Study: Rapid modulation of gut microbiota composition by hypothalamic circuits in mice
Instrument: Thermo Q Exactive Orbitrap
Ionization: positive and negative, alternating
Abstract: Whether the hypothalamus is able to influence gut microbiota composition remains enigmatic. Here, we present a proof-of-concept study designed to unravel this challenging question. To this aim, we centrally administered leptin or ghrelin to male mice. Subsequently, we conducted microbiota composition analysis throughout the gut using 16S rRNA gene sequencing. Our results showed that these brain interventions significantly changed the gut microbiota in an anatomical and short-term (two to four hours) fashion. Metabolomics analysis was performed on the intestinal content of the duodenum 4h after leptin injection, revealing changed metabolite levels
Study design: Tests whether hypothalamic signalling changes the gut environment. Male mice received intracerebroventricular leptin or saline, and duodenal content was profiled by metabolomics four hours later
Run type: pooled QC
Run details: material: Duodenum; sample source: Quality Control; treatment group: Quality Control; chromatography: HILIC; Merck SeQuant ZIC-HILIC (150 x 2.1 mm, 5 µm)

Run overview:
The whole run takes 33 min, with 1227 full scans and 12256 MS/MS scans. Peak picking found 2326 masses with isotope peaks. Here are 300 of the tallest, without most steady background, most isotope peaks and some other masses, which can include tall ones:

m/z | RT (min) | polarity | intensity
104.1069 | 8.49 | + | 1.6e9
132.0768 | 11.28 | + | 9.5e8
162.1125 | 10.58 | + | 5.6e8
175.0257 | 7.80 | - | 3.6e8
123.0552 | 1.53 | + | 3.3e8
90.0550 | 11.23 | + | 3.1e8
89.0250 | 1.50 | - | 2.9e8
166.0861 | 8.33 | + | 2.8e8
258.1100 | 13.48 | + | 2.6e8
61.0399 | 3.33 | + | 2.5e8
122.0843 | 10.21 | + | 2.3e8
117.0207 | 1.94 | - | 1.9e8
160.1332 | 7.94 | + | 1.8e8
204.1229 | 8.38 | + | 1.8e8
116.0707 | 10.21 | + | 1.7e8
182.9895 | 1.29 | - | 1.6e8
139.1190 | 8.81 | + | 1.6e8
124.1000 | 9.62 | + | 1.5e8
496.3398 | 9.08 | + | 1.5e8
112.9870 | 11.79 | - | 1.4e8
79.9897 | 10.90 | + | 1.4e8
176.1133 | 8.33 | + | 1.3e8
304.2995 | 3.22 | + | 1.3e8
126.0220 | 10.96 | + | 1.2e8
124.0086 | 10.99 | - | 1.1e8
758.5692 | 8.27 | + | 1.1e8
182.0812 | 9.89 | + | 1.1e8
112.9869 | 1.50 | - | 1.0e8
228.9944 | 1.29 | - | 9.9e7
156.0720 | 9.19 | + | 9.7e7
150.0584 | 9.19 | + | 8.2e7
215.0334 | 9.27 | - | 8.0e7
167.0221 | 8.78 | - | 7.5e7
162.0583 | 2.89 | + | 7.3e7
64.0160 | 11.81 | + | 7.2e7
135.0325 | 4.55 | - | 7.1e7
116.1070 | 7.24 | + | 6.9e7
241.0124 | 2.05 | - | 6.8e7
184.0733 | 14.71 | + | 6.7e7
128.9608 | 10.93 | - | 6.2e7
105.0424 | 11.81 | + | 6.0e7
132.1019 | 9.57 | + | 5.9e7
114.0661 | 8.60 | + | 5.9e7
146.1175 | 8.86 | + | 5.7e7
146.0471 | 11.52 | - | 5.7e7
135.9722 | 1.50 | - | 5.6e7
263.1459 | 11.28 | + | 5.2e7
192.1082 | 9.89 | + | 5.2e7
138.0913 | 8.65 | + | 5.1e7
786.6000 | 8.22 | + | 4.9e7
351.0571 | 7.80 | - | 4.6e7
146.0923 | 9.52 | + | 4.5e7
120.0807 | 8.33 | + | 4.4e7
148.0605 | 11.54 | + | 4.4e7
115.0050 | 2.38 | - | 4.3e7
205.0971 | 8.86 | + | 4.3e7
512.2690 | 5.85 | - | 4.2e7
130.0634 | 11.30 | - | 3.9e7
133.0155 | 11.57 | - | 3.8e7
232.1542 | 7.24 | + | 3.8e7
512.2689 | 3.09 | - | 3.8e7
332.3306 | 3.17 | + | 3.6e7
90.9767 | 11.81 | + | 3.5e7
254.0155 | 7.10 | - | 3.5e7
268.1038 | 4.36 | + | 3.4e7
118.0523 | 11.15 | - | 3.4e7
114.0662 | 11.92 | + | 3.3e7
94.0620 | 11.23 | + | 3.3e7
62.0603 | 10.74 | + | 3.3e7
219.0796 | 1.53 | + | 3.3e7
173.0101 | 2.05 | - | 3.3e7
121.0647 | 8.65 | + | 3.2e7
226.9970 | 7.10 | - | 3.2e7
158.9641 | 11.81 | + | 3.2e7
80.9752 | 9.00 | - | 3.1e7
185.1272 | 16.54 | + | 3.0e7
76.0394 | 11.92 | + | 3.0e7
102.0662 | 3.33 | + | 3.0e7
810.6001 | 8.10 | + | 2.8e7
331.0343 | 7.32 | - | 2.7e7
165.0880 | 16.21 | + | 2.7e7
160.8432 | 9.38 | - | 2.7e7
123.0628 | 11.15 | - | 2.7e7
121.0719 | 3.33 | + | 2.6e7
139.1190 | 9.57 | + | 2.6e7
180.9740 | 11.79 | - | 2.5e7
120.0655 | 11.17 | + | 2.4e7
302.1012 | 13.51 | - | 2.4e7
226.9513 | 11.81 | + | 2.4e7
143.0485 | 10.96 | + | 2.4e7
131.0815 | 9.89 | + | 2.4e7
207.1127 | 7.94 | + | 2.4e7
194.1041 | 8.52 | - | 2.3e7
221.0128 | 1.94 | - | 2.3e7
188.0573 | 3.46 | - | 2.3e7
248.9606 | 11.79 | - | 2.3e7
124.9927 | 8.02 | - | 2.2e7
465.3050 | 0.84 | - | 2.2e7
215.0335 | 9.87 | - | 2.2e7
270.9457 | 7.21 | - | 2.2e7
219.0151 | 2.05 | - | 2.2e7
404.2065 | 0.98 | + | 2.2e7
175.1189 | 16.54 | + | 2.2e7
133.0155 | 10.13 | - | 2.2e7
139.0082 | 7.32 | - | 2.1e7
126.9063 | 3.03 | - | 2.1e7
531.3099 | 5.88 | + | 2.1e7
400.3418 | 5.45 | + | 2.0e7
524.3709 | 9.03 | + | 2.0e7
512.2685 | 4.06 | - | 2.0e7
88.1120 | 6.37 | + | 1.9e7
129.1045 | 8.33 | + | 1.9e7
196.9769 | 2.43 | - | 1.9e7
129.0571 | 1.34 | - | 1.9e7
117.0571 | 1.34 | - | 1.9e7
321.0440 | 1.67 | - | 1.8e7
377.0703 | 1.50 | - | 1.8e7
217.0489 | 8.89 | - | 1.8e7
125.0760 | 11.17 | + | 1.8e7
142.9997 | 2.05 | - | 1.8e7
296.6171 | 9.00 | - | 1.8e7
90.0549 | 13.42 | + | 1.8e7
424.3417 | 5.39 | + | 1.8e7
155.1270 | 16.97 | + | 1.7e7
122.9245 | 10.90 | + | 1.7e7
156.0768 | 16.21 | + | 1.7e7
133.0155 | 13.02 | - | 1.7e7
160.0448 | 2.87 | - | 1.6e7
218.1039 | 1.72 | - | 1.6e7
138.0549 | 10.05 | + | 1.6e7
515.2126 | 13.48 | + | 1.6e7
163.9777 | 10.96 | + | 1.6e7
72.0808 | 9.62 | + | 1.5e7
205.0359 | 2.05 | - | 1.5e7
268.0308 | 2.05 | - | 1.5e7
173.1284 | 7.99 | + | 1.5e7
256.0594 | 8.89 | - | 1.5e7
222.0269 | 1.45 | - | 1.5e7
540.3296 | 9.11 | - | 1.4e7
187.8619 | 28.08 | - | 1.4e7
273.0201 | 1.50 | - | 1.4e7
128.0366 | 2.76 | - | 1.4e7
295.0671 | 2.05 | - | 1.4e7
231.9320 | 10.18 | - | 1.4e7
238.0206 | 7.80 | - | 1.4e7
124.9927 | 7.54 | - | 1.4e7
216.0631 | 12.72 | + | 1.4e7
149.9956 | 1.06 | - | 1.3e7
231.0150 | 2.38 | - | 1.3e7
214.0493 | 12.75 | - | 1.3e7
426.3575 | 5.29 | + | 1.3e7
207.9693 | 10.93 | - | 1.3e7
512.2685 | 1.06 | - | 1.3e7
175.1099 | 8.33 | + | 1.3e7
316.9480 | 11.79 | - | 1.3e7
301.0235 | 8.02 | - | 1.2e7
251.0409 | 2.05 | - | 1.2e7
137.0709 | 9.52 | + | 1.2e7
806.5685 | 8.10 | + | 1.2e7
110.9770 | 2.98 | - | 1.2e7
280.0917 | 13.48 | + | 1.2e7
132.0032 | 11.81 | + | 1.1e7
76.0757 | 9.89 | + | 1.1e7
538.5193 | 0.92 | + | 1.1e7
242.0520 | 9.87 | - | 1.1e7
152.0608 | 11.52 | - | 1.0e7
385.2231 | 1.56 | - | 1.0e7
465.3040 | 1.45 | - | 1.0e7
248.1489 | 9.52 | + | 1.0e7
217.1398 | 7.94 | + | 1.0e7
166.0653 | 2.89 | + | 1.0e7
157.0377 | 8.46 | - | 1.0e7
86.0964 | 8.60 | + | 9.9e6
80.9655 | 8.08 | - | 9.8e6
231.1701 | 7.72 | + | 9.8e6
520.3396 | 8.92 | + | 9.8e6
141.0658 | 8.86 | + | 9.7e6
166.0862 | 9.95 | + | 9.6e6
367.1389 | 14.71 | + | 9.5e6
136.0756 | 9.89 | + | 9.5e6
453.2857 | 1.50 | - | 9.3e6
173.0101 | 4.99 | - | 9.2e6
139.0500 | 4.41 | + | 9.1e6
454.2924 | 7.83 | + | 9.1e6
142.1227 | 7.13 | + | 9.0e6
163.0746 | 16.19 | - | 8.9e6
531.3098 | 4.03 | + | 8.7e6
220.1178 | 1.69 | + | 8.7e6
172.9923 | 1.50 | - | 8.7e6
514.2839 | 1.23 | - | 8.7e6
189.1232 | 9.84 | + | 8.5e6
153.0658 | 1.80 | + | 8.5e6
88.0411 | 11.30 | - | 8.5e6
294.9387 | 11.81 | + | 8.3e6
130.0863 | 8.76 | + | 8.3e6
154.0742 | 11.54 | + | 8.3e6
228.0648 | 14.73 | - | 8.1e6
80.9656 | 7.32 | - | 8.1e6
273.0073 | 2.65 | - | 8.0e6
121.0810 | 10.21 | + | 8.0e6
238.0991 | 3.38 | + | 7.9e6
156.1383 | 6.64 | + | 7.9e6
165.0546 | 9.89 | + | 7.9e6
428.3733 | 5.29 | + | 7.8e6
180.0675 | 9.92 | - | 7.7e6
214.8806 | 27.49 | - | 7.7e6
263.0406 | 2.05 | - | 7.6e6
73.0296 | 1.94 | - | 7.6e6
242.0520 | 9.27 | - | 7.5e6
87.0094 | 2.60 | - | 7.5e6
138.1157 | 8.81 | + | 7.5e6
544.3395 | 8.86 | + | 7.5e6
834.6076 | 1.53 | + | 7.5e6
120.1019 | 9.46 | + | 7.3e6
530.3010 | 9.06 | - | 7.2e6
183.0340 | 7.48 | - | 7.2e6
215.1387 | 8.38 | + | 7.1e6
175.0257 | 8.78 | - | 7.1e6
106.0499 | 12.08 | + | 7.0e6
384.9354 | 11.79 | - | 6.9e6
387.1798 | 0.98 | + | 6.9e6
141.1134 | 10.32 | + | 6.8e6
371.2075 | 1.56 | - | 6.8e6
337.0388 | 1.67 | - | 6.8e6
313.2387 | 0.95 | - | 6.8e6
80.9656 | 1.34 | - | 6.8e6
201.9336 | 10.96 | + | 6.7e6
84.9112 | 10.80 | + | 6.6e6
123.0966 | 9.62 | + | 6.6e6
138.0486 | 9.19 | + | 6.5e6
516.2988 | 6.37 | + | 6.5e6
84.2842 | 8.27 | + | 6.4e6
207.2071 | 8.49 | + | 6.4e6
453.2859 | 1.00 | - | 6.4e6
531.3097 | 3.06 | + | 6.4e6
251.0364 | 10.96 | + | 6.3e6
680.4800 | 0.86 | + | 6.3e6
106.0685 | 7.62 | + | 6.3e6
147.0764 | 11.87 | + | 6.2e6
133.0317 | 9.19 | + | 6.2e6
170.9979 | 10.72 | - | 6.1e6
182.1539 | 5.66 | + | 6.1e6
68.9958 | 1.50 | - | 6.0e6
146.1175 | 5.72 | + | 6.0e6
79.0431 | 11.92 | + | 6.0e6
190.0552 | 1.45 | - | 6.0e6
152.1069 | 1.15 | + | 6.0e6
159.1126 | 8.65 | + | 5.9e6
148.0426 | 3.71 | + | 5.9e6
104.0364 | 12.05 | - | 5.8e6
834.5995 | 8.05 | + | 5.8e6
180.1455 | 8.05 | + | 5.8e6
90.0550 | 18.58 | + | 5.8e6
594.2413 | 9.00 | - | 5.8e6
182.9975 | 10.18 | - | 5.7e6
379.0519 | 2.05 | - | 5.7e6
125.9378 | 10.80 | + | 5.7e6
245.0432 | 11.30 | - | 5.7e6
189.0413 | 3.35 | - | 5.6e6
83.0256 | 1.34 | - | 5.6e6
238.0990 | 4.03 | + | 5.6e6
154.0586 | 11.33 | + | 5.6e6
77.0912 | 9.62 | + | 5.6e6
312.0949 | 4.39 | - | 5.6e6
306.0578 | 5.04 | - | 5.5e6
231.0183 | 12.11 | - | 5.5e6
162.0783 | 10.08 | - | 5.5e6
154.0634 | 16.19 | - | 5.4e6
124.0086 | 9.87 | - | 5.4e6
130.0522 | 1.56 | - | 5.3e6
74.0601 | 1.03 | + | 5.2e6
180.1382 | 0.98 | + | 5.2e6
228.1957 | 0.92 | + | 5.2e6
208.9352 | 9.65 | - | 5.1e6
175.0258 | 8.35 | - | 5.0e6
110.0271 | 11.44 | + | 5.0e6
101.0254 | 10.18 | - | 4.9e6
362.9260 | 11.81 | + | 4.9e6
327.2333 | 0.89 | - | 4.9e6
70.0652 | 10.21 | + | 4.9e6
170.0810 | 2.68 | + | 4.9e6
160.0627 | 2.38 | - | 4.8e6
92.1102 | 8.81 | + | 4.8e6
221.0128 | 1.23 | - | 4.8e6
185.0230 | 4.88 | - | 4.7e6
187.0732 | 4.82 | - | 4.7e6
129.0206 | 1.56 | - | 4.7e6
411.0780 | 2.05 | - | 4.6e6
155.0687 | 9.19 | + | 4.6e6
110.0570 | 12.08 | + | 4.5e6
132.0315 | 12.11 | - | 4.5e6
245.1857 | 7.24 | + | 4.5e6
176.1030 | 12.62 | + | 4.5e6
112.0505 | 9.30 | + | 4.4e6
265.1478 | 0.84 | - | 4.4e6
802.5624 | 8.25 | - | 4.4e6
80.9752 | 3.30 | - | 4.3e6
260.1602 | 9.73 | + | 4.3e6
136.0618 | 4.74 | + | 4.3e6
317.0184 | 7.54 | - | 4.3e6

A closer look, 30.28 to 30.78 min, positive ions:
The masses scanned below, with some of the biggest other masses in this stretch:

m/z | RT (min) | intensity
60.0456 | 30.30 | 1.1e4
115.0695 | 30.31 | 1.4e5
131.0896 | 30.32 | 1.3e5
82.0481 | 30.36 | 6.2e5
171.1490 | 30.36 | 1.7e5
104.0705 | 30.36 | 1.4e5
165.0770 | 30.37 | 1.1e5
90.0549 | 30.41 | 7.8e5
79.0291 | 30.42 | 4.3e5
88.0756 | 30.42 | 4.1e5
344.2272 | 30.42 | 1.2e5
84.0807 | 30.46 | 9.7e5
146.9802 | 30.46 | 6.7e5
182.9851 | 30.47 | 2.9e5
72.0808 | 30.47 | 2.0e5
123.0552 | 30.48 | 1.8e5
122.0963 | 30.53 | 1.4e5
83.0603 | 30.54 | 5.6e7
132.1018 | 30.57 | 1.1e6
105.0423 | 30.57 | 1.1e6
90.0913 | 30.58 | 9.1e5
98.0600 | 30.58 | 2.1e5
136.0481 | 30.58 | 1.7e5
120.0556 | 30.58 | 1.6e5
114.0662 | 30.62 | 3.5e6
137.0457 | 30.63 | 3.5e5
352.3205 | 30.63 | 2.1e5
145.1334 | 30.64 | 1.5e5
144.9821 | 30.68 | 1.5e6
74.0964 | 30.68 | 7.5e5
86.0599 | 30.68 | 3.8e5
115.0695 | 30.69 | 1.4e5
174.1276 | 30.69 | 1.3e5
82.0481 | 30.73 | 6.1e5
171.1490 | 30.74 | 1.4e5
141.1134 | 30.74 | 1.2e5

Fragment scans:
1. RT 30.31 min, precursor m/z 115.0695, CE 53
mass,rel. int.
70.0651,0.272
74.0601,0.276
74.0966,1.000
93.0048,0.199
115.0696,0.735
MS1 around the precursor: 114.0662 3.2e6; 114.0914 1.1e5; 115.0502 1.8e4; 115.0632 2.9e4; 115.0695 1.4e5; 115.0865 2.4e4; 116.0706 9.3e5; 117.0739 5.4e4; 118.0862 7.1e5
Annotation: Ion formula probably C4H8N3O+. What was isolated is the M+1 isotope of that ion.

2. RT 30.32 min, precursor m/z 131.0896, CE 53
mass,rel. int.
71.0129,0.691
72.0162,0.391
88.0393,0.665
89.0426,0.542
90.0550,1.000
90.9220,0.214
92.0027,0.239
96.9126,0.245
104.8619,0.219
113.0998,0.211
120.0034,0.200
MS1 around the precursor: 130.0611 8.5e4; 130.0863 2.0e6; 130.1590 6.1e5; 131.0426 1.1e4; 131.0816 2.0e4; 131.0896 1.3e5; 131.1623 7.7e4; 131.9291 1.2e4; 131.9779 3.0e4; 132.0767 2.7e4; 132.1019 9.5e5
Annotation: Ion C6H12NO2+, likely [M+H]+ of C6H11NO2; structure open. What was isolated is the M+1 isotope of that ion. The spectrum may be mixed.

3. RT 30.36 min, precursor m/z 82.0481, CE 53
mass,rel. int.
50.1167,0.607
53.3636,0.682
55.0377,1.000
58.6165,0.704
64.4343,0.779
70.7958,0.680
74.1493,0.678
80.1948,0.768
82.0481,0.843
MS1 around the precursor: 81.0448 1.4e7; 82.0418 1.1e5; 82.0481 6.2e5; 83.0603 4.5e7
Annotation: The ion is C4H5N2+. What was isolated is the M+1 isotope of that ion.

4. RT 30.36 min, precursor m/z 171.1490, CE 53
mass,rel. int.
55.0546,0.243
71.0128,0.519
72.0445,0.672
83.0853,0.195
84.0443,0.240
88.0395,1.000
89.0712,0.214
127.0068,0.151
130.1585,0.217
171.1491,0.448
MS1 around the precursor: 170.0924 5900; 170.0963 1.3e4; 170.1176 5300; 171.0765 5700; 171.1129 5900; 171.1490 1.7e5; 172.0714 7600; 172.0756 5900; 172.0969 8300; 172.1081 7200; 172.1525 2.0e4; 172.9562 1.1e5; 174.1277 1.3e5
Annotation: The ion is C9H19N2O+. A better scan would help confirm this.

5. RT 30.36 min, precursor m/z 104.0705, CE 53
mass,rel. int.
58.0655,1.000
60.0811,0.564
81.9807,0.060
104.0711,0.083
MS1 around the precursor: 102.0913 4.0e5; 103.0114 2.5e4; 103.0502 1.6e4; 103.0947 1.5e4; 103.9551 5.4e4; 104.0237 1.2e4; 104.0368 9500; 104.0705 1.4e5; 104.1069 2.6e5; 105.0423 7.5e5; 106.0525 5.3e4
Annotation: Ion C4H10NO2+, likely [M+H]+ of C4H9NO2; structure open. Likely class: Carboxylic acids and derivatives. The spectrum may be mixed.
Chance of each structure for C4H9NO2 [M+H]+: Dimethylglycine, CN(C)CC(=O)O: 27% | N-Ethylglycine, CCNCC(=O)O: 4% | 3-amino-1-hydroxybutan-2-one, CC(N)C(=O)CO: 3% | not listed: 66%
Assigned peaks: 58.0655 C3H8N+ (loss of CH2O2) | 60.0811 C3H10N+ (loss of CO2) | 104.0711 C4H10NO2+ (precursor)

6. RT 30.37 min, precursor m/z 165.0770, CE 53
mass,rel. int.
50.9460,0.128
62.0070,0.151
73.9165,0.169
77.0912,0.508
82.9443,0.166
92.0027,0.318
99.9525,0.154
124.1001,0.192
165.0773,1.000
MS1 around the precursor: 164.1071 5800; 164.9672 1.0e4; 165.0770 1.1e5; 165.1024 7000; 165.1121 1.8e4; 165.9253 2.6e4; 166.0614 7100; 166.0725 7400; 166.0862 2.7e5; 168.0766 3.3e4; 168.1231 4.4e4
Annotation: The ion is C7H9N4O+. A better scan would help confirm this. Some main peaks are unassigned, so the spectrum may be mixed.

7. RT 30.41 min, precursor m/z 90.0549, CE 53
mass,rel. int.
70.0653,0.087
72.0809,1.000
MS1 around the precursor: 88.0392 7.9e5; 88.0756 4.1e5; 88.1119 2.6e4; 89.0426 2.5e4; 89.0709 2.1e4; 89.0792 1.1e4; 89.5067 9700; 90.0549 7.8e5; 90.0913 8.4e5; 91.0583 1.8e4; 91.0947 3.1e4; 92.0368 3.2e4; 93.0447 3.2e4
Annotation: The ion is C3H8NO2+. Some main peaks are unassigned, so the spectrum may be mixed. The spectrum may be mixed.

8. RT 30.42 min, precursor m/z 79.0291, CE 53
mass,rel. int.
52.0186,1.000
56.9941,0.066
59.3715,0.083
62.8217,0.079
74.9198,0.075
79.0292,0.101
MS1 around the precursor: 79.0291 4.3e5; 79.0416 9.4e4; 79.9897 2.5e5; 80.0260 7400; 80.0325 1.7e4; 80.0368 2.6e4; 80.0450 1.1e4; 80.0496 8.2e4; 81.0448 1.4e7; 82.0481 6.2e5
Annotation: Ion C4H3N2+, likely [M+H]+ of C4H2N2; structure open.
Chance of each structure for C4H2N2 [M+H]+: fumaronitrile, N#CC=CC#N: 13% | not listed: 87%
Assigned peaks: 52.0186 C3H2N+ (loss of HCN) | 79.0292 C4H3N2+ (precursor)

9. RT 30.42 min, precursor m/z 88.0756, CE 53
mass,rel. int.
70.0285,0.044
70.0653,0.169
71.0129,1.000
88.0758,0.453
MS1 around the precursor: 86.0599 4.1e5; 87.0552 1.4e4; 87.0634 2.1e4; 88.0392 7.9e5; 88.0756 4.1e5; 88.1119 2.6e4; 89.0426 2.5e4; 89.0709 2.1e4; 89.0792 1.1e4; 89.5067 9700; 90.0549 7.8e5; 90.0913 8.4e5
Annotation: The ion is C4H10NO+. A better scan would help confirm this. Some main peaks are unassigned, so the spectrum may be mixed. The spectrum may be mixed.

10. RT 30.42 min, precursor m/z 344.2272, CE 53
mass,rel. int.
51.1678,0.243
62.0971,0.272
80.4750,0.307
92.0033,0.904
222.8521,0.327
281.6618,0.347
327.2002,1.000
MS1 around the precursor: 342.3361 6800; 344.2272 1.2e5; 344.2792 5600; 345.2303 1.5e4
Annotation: The ion is C14H34NO8+. A better scan would help confirm this. Some main peaks are unassigned, so the spectrum may be mixed.

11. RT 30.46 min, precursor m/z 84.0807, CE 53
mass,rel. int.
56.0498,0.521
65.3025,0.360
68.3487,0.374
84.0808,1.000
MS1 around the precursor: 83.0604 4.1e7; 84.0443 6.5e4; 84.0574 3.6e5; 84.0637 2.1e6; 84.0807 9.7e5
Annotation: The ion is C5H10N+. A better scan would help confirm this. The spectrum may be mixed.

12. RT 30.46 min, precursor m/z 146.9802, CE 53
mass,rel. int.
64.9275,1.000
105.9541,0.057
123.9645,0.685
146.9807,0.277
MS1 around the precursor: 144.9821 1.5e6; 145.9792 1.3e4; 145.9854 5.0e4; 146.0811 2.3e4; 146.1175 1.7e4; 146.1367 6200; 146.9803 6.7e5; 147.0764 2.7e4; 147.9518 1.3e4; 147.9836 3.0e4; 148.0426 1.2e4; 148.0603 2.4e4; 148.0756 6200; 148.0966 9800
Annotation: Likely inorganic or metal-containing ion.

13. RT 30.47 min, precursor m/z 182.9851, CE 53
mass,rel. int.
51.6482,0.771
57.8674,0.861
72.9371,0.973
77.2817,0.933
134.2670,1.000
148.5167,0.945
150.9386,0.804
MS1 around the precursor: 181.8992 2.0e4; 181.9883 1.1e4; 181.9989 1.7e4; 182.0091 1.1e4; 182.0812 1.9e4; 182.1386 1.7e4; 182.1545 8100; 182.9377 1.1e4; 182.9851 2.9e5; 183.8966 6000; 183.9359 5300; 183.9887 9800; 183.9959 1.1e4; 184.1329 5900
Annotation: Likely inorganic or metal-containing ion. A better scan would help confirm this.

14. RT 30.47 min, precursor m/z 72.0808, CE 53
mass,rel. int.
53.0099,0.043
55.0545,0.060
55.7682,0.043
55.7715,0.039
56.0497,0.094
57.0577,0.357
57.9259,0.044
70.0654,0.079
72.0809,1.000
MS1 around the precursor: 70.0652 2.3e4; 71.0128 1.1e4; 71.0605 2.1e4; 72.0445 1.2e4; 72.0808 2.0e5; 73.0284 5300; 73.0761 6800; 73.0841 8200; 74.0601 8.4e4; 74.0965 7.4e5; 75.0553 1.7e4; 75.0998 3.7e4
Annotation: The ion is C4H10N+.
Assigned peaks: 55.0545 C4H7+ (loss of NH3) | 56.0497 C3H6N+ (loss of CH4) | 72.0809 C4H10N+ (precursor)

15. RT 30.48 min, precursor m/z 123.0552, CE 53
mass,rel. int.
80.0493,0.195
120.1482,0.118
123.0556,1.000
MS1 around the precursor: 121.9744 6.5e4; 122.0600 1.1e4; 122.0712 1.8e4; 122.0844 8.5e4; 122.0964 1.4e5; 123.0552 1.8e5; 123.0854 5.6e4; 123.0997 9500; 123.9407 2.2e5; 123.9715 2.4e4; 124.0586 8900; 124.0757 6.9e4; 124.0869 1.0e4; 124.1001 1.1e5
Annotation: [M+H]+ of C6H6N2O, probably Nicotinamide, NC(=O)c1cccnc1. Likely class: Pyridines and derivatives. A better scan would help confirm this.
Chance of each structure for C6H6N2O [M+H]+: Nicotinamide, NC(=O)c1cccnc1: 86% | Isonicotinamide, NC(=O)c1ccncc1: 4% | not listed: 10%
Assigned peaks: 80.0493 C5H6N+ (loss of HNCO) | 123.0556 C6H7N2O+ (precursor)

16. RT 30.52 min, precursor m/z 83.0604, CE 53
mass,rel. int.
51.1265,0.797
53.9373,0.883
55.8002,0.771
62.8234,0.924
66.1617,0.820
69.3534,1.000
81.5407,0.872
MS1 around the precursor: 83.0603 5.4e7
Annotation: The ion is C4H7N2+. A better scan would help confirm this. Some main peaks are unassigned, so the spectrum may be mixed.

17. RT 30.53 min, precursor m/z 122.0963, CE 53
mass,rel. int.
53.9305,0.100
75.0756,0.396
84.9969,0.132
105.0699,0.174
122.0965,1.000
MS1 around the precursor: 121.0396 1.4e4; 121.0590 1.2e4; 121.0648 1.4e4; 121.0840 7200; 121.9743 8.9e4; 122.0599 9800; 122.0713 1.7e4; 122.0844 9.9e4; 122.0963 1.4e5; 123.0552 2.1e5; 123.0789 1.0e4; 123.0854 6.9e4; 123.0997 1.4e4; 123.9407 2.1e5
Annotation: The ion is C8H12N+. The spectrum may be mixed.

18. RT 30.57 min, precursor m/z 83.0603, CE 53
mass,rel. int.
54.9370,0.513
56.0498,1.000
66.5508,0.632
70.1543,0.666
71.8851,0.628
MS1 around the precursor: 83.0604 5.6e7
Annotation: Ion C4H7N2+, likely [M+H]+ of C4H6N2; structure open. Some main peaks are unassigned, so the spectrum may be mixed.

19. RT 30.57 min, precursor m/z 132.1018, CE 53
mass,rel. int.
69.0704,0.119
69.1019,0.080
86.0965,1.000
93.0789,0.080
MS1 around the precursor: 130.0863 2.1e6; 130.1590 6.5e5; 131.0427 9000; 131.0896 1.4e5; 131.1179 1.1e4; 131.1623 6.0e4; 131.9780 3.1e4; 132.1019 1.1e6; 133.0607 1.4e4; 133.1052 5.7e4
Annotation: Ion C6H14NO2+, likely [M+H]+ of C6H13NO2; structure open. Likely class: Carboxylic acids and derivatives.
Chance of each structure for C6H13NO2 [M+H]+: Leucine, CC(C)CC(N)C(=O)O: 32% | Isoleucine, CCC(C)C(N)C(=O)O: 7% | Norleucine, CCCCC(N)C(=O)O: 6% | not listed: 55%
Assigned peaks: 69.0704 C5H9+ (loss of CH5NO2) | 86.0965 C5H12N+ (loss of CH2O2)

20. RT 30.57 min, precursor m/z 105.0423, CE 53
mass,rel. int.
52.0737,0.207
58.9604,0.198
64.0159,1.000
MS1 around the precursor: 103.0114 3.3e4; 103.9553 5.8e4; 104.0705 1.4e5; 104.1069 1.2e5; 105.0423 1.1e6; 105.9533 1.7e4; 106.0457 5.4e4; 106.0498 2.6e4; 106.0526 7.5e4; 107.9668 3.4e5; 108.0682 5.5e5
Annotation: Ion formula probably C4H6N2Na+.
Assigned peaks: 64.0159 C2H3NNa+ (loss of C2H3N)

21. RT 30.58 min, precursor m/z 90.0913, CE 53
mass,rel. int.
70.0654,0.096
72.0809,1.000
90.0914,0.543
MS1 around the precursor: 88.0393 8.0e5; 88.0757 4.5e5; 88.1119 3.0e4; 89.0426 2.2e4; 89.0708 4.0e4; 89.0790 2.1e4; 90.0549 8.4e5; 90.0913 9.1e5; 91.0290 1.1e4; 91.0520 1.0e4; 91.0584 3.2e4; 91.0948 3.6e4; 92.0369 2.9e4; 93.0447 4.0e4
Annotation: [M+H]+ of C4H11NO, probably Dimethylethanolamine, CN(C)CCO.
Chance of each structure for C4H11NO [M+H]+: Dimethylethanolamine, CN(C)CCO: 77% | not listed: 23%
Assigned peaks: 72.0809 C4H10N+ (loss of H2O) | 90.0914 C4H12NO+ (precursor)

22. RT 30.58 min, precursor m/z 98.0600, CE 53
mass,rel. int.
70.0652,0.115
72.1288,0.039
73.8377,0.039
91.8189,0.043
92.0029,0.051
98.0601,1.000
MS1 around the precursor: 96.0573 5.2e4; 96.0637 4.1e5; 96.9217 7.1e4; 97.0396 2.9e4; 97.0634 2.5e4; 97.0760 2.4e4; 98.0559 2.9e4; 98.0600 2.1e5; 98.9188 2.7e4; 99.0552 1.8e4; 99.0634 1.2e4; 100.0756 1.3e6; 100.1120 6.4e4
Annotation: The ion is C5H8NO+. A better scan would help confirm this.

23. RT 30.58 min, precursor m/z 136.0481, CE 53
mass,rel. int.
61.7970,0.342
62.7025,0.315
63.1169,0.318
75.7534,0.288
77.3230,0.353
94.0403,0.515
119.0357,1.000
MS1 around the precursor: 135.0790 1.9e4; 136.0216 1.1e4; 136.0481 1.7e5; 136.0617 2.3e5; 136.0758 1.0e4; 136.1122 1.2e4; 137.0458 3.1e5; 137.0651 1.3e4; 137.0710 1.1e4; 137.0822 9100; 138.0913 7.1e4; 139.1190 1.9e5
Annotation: The ion is C4H7N3NaO+. Another ion of the same compound would help confirm this. The spectrum may be mixed.

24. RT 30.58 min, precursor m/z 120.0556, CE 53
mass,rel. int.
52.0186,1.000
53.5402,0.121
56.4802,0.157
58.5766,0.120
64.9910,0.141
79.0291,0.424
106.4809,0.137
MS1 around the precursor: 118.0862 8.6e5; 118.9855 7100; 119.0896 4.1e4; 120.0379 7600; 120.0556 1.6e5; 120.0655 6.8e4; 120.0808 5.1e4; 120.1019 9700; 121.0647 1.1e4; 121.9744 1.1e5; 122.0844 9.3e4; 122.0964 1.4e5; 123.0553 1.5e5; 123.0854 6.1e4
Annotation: The ion is C6H6N3+.
Assigned peaks: 52.0186 C3H2N+ (loss of C3H4N2) | 79.0291 C4H3N2+ (loss of C2H3N)

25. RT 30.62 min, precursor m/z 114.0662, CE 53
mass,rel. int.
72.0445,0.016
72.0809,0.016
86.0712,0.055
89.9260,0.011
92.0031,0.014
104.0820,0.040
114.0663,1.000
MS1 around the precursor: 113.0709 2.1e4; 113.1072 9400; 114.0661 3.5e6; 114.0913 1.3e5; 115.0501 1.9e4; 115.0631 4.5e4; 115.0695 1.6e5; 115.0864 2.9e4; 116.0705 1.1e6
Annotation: The ion is C4H8N3O+. A better scan would help confirm this.

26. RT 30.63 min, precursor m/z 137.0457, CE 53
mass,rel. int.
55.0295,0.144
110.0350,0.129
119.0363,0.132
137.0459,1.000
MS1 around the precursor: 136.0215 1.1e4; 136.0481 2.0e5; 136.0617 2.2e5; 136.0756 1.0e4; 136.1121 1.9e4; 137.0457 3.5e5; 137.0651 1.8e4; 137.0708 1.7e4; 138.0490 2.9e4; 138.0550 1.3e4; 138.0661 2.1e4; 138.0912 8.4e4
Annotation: Tentatively Allopurinol, Oc1ncnc2n[nH]cc12 or a related isomer (C5H4N4O, [M+H]+).
Chance of each structure for C5H4N4O [M+H]+: Allopurinol, Oc1ncnc2n[nH]cc12: 47% | 8H-purin-2-ol, Oc1ncc2c(n1)=NCN=2: 7% | 6H-[1,2,4]triazolo[1,5-c]pyrimidin-5-one, O=c1[nH]ccc2ncnn12: 4% | not listed: 42%
Assigned peaks: 55.0295 C2H3N2+ (loss of C3H2N2O) | 110.0350 C4H4N3O+ (loss of HCN) | 119.0363 C5H3N4+ (loss of H2O) | 137.0459 C5H5N4O+ (precursor)

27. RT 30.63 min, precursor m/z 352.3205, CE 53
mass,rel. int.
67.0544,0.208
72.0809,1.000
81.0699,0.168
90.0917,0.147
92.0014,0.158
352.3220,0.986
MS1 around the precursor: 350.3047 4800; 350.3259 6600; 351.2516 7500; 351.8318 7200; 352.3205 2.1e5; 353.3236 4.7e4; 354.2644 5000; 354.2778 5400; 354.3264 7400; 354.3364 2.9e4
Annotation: Tentatively 2-(dimethylamino)ethyl (9Z,12Z)-octadeca-9,12-dienoate, CCCCCC=CCC=CCCCCCCCC(=O)OCCN(C)C or a related isomer (C22H41NO2, [M+H]+).
Chance of each structure for C22H41NO2 [M+H]+: 2-(dimethylamino)ethyl (9Z,12Z)-octadeca-9,12-dienoate, CCCCCC=CCC=CCCCCCCCC(=O)OCCN(C)C: 26% | CCCCCC=CCC=CCCCCCCCC(=O)OC(C)N(C)C (in silico): 7% | not listed: 67%
Assigned peaks: 67.0544 C5H7+ | 72.0809 C4H10N+ | 81.0699 C6H9+ | 90.0917 C4H12NO+ | 352.3220 C22H42NO2+ (precursor)

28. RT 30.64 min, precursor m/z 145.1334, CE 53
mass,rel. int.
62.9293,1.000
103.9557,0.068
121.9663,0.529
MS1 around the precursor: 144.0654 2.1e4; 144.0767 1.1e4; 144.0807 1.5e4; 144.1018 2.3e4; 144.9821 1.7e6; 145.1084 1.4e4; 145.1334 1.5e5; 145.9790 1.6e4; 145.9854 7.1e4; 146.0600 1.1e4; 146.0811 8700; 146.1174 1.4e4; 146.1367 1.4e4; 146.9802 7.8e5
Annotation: Ion formula probably C7H17N2O+. Another ion of the same compound would help confirm this. Some main peaks are unassigned, so the spectrum may be mixed. The spectrum may be mixed.

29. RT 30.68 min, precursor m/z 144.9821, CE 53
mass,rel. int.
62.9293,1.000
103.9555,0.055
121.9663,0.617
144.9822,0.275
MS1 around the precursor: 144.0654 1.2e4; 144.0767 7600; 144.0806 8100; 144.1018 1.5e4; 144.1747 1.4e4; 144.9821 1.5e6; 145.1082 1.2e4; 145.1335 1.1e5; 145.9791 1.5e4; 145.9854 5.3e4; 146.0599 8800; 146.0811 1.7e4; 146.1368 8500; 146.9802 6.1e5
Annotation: Likely inorganic or metal-containing ion.

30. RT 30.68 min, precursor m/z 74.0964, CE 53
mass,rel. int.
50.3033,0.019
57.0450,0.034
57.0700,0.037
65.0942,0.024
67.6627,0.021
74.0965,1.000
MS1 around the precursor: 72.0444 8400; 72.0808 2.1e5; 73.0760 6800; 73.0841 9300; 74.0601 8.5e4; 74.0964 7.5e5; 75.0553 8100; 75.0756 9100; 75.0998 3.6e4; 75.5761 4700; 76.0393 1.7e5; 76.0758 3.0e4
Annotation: The ion is C4H12N+.

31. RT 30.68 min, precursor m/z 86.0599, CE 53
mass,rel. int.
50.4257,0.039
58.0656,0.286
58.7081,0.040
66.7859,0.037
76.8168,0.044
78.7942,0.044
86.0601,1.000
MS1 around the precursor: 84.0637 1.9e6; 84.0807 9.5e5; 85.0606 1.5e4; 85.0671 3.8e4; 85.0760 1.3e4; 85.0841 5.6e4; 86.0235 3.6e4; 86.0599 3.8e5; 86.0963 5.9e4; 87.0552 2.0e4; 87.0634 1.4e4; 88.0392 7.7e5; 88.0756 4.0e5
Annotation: The ion is C4H8NO+. A better scan would help confirm this.
Chance of each structure for C4H7NO [M+H]+: 1,3-dimethylaziridin-2-one, CC1C(=O)N1C: 19% | 3-ethylaziridin-2-one, CCC1NC1=O: 4% | 3,3-dimethylaziridin-2-one, CC1(C)NC1=O: 3% | not listed: 74%
Assigned peaks: 58.0656 C3H8N+ (loss of CO) | 86.0601 C4H8NO+ (precursor)

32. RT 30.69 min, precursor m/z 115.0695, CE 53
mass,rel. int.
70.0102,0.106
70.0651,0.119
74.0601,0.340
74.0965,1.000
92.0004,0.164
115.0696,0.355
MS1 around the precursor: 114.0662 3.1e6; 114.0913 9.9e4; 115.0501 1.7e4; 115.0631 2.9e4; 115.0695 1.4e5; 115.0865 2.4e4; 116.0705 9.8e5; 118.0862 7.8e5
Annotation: Ion formula probably C4H8N3O+. What was isolated is the M+1 isotope of that ion.

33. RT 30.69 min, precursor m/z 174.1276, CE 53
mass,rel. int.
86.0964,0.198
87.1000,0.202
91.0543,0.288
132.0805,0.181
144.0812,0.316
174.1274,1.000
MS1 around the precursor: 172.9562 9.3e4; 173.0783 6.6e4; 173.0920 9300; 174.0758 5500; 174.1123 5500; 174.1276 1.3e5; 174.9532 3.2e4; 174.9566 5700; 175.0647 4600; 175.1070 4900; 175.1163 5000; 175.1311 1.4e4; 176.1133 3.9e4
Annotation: The ion is C12H16N+.
Chance of each structure for C12H17NO [M+H-H2O]+: Pentedrone, CCCC(NC)C(=O)c1ccccc1: 14% | not listed: 86%
Assigned peaks: 86.0964 C5H12N+ (loss of C7H4) | 91.0543 C7H7+ (loss of C5H9N) | 132.0805 C9H10N+ (loss of C3H6) | 144.0812 C10H10N+ (loss of C2H6) | 174.1274 C12H16N+ (precursor)

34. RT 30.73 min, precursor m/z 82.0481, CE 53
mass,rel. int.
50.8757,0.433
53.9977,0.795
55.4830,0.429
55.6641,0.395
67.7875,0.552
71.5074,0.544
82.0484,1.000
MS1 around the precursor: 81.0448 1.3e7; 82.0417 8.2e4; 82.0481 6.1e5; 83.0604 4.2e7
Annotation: The ion is C4H5N2+. What was isolated is the M+1 isotope of that ion.

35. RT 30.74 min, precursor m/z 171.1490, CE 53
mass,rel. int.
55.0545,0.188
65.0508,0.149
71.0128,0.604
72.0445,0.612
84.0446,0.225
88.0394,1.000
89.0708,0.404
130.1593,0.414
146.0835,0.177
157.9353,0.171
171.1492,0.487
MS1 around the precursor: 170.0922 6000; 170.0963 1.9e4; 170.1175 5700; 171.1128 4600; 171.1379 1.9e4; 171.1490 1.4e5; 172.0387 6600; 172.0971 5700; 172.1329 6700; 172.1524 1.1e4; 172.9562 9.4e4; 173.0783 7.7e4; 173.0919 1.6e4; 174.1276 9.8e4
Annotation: The ion is C9H19N2O+. A better scan would help confirm this. Some main peaks are unassigned, so the spectrum may be mixed.

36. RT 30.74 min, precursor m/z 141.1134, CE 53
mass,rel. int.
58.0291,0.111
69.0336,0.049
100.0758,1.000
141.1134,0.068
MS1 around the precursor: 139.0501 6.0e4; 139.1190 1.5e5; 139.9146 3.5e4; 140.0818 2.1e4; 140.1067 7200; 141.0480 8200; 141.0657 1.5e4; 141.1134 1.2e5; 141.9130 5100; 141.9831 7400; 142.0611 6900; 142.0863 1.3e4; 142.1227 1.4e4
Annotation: Ion formula probably C6H13N4+.

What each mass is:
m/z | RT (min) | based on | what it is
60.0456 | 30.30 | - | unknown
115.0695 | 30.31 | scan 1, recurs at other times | perhaps an isotope peak of C4H8N3O+ (perhaps background, or a peak's tail)
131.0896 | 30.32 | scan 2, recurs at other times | perhaps an isotope peak of C6H12NO2+ (perhaps background, or a peak's tail)
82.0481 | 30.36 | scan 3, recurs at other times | perhaps an isotope peak of C4H5N2+ (perhaps background, or a peak's tail)
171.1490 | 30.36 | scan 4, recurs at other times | probably C9H19N2O+ (perhaps background, or a peak's tail)
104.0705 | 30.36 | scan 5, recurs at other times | probably C4H9NO2 [M+H]+ (the spectrum may be mixed) (perhaps background, or a peak's tail)
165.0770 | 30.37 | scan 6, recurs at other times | probably C7H9N4O+ (the spectrum may be mixed) (perhaps background, or a peak's tail)
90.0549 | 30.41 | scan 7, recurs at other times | probably C3H8NO2+ (the spectrum may be mixed) (perhaps background, or a peak's tail)
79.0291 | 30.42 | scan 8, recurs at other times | probably C4H2N2 [M+H]+ (perhaps background, or a peak's tail)
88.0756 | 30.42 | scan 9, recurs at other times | probably C4H10NO+ (the spectrum may be mixed) (perhaps background, or a peak's tail)
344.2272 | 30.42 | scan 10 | probably C14H34NO8+ (the spectrum may be mixed)
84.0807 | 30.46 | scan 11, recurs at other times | probably C5H10N+ (the spectrum may be mixed) (perhaps background, or a peak's tail)
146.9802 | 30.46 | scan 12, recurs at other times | probably an inorganic or metal-containing ion (perhaps background, or a peak's tail)
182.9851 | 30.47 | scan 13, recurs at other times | probably an inorganic or metal-containing ion (perhaps background, or a peak's tail)
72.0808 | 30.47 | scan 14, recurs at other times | C4H10N+ (perhaps background, or a peak's tail)
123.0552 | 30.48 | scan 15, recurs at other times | likely Nicotinamide, C6H6N2O [M+H]+ (perhaps background, or a peak's tail)
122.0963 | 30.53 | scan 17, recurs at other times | probably C8H12N+ (the spectrum may be mixed) (perhaps background, or a peak's tail)
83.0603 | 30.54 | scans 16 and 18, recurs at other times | probably C4H6N2 [M+H]+ (the spectrum may be mixed) (perhaps background, or a peak's tail)
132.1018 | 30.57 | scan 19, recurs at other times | probably C6H13NO2 [M+H]+ (perhaps background, or a peak's tail)
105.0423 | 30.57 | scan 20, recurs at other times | tentatively C4H6N2Na+ (perhaps background, or a peak's tail)
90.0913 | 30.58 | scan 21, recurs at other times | likely Dimethylethanolamine, C4H11NO [M+H]+ (perhaps background, or a peak's tail)
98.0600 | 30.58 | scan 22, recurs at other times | probably C5H8NO+ (perhaps background, or a peak's tail)
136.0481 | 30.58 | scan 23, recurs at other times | probably C4H7N3NaO+ (the spectrum may be mixed) (perhaps background, or a peak's tail)
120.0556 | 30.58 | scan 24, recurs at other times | C6H6N3+ (perhaps background, or a peak's tail)
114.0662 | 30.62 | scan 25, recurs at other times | probably C4H8N3O+ (perhaps background, or a peak's tail)
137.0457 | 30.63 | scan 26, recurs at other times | tentatively Allopurinol or an isomer, C5H4N4O [M+H]+ (perhaps background, or a peak's tail)
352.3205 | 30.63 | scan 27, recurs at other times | tentatively 2-(dimethylamino)ethyl (9Z,12Z)-octadeca-9,12-dienoate or an isomer, C22H41NO2 [M+H]+ (perhaps background, or a peak's tail)
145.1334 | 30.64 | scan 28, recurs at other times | tentatively C7H17N2O+ (the spectrum may be mixed) (perhaps background, or a peak's tail)
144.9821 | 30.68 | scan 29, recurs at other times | probably an inorganic or metal-containing ion (perhaps background, or a peak's tail)
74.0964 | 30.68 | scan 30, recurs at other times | probably C4H12N+ (perhaps background, or a peak's tail)
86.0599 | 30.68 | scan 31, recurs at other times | probably C4H8NO+ (perhaps background, or a peak's tail)
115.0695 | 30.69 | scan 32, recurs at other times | perhaps an isotope peak of C4H8N3O+ (perhaps background, or a peak's tail)
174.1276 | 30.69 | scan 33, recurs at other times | C12H16N+ (perhaps background, or a peak's tail)
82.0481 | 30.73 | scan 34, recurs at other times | perhaps an isotope peak of C4H5N2+ (perhaps background, or a peak's tail)
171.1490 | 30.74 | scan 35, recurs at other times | probably C9H19N2O+ (the spectrum may be mixed) (perhaps background, or a peak's tail)
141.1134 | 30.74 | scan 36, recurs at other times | tentatively C6H13N4+ (perhaps background, or a peak's tail)